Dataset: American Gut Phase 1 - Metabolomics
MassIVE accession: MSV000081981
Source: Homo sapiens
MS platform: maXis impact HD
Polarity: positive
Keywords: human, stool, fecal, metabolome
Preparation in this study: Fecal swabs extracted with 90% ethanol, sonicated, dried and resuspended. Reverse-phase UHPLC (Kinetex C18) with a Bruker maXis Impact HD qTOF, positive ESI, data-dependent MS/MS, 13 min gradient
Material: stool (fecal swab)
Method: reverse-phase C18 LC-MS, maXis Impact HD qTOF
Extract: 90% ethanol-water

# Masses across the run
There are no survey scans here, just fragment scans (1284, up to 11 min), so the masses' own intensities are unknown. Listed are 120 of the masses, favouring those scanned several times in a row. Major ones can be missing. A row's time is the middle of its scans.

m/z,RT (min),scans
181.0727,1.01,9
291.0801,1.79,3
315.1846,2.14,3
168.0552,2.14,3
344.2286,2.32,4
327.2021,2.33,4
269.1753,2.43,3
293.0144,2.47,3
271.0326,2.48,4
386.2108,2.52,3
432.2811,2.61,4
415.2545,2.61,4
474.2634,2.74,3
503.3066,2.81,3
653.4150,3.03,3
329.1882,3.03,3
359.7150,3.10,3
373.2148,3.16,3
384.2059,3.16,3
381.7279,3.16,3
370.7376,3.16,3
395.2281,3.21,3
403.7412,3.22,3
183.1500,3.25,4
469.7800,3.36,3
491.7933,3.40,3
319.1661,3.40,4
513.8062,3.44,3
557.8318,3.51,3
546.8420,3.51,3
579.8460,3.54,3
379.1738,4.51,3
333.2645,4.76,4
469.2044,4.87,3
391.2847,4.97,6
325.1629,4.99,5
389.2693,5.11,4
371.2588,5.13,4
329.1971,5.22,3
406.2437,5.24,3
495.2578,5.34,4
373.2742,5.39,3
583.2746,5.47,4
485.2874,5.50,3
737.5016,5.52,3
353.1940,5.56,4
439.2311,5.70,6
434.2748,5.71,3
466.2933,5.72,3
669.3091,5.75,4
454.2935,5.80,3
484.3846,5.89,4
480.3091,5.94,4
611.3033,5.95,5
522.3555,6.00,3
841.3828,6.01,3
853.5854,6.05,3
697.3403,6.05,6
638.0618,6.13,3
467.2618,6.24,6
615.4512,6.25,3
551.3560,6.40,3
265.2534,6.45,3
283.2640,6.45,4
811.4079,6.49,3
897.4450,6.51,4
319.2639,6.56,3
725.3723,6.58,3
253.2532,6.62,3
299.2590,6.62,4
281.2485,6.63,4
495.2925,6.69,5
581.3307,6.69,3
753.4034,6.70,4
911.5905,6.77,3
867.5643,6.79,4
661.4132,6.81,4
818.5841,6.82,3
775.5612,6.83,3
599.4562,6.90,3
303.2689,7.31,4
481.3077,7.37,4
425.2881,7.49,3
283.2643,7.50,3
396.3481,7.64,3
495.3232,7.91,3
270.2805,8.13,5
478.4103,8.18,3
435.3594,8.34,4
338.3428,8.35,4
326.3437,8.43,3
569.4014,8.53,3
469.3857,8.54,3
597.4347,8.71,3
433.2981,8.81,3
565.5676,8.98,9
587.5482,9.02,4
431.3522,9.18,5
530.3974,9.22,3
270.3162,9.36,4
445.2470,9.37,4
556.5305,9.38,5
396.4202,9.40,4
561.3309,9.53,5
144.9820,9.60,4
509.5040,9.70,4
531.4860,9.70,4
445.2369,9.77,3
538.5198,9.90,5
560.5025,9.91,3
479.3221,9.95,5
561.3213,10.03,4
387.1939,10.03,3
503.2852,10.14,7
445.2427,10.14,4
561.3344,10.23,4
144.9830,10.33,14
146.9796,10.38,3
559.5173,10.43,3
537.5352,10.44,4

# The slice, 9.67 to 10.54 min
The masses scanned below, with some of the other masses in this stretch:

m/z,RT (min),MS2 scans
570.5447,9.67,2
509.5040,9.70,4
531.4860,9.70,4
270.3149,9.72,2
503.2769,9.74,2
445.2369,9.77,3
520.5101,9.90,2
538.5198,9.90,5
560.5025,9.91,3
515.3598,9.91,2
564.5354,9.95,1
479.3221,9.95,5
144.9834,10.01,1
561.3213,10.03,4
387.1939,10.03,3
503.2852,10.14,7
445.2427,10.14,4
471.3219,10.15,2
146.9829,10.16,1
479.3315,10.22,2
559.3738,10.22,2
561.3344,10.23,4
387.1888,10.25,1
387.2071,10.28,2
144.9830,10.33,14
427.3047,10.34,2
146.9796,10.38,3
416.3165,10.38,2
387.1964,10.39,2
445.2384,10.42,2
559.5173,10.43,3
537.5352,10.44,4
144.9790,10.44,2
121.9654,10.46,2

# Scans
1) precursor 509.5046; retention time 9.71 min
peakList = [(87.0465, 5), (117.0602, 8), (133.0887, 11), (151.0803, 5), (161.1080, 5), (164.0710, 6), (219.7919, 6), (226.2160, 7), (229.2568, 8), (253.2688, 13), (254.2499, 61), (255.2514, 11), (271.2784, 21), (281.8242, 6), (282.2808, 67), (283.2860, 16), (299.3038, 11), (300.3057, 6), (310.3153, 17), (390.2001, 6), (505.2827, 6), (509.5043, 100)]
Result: Ion formula probably C32H65N2O2+. This scan alone may not settle the call.

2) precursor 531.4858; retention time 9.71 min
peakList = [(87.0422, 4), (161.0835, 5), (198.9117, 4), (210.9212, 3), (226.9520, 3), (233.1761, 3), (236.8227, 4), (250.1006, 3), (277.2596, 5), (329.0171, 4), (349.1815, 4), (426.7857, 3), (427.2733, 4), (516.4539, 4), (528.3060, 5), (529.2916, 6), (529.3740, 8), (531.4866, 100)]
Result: Ion formula probably C32H64N2NaO2+. Another ion of the same compound would help confirm this.

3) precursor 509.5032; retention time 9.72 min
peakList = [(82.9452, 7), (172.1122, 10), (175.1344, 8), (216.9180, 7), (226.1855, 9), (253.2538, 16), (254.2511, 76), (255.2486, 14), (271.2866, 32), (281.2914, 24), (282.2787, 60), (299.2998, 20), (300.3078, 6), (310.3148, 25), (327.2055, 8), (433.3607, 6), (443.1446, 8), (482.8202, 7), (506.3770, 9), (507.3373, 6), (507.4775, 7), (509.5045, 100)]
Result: Ion formula probably C32H65N2O2+. This scan alone may not settle the call.

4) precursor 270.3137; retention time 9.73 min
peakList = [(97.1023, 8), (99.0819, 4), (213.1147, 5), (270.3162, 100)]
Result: Ion formula C18H40N+; adduct and structure open. This scan alone may not settle the call.

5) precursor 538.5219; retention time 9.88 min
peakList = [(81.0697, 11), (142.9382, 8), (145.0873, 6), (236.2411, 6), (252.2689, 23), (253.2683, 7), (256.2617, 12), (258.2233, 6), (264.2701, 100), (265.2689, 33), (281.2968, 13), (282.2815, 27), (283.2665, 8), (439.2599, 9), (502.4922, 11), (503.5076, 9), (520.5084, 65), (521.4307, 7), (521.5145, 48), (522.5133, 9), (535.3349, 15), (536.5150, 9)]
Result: Ion formula C34H68NO3+; adduct and structure open. This scan alone may not settle the call.

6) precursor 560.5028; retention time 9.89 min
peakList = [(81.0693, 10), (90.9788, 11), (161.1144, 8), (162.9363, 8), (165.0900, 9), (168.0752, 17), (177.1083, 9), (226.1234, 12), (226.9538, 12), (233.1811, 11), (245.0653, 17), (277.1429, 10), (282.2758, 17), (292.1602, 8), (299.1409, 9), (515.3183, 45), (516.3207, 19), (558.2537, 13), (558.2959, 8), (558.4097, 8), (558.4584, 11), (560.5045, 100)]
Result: Ion formula probably C36H66NO3+. This scan alone may not settle the call.

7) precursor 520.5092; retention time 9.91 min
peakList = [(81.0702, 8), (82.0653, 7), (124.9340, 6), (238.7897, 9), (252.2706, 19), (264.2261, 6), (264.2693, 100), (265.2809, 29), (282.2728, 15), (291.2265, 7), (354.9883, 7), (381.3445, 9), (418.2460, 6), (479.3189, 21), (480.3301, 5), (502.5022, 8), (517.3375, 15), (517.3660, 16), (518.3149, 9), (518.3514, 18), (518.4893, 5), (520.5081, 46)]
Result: Ion formula C34H66NO2+; adduct and structure open.

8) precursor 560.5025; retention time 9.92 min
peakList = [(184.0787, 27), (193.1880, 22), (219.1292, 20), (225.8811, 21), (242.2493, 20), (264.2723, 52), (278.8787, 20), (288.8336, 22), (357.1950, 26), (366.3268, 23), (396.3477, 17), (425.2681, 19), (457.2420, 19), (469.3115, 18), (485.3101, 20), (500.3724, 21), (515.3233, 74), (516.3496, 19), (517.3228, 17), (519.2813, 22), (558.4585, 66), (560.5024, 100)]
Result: Ion formula C36H66NO3+; adduct and structure open. This scan alone may not settle the call.

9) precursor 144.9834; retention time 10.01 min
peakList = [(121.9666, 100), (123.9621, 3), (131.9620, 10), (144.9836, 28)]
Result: Ion formula probably C5H2N2NaS+. This scan alone may not settle the call. Much of the strong signal is not assigned to this ion.

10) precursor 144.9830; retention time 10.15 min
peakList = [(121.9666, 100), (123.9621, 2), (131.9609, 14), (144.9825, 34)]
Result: Ion formula probably C5H2N2NaS+. This scan alone may not settle the call. Much of the strong signal is not assigned to this ion.

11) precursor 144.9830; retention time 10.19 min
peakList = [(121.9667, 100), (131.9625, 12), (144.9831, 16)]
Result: Ion formula probably C5H2N2NaS+. Much of the strong signal is not assigned to this ion.

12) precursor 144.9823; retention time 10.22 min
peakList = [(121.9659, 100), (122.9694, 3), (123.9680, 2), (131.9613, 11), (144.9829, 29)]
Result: Likely inorganic or metal-containing ion. (p = 0.80)

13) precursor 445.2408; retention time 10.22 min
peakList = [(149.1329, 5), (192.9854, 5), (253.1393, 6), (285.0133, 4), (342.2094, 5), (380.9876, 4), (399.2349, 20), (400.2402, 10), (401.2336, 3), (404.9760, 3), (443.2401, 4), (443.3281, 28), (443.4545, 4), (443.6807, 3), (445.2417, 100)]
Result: Precursor loses CH2O2 to 399.2349. Fragments with one fitting formula: 149.1329 C11H17+. No formula scored well. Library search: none.

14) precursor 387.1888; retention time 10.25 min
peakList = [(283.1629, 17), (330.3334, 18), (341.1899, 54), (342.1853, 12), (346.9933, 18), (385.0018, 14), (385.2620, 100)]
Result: Ion formula probably C21H27N2O5+. This scan alone may not settle the call.

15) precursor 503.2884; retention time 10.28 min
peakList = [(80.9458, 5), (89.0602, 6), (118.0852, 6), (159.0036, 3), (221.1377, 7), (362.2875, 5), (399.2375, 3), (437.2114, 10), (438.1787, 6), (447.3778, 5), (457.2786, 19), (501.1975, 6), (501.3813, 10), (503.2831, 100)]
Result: Fragments with one fitting formula: 118.0852 C5H12NO2+, 89.0602 C4H9O2+. No formula scored well. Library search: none.

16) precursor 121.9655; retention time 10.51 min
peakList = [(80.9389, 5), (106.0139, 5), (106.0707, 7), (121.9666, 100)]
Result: Likely inorganic or metal-containing ion. This scan alone may not settle the call. (p = 0.69)

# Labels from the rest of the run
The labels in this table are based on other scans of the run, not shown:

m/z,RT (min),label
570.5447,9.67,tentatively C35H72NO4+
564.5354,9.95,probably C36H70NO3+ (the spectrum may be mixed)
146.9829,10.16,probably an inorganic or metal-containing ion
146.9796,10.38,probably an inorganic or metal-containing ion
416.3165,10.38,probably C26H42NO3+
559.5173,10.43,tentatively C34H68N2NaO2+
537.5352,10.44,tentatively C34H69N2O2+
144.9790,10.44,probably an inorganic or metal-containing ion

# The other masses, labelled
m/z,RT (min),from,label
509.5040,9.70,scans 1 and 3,tentatively C32H65N2O2+
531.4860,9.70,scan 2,tentatively C32H64N2NaO2+
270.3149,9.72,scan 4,probably C18H40N+
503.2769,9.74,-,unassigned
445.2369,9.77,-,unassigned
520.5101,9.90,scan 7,probably C34H66NO2+
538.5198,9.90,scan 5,probably C34H68NO3+
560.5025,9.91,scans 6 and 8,tentatively C36H66NO3+
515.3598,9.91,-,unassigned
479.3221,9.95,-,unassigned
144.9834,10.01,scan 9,tentatively C5H2N2NaS+ (the spectrum may be mixed)
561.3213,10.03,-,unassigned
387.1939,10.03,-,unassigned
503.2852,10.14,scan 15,unassigned
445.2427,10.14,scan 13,unassigned
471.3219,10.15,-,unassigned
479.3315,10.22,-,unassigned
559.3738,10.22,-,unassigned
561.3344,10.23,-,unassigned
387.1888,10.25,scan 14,tentatively C21H27N2O5+
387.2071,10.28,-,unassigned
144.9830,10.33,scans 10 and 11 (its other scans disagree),tentatively C5H2N2NaS+ (the spectrum may be mixed)
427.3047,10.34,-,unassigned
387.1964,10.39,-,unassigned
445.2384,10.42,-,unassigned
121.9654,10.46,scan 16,probably an inorganic or metal-containing ion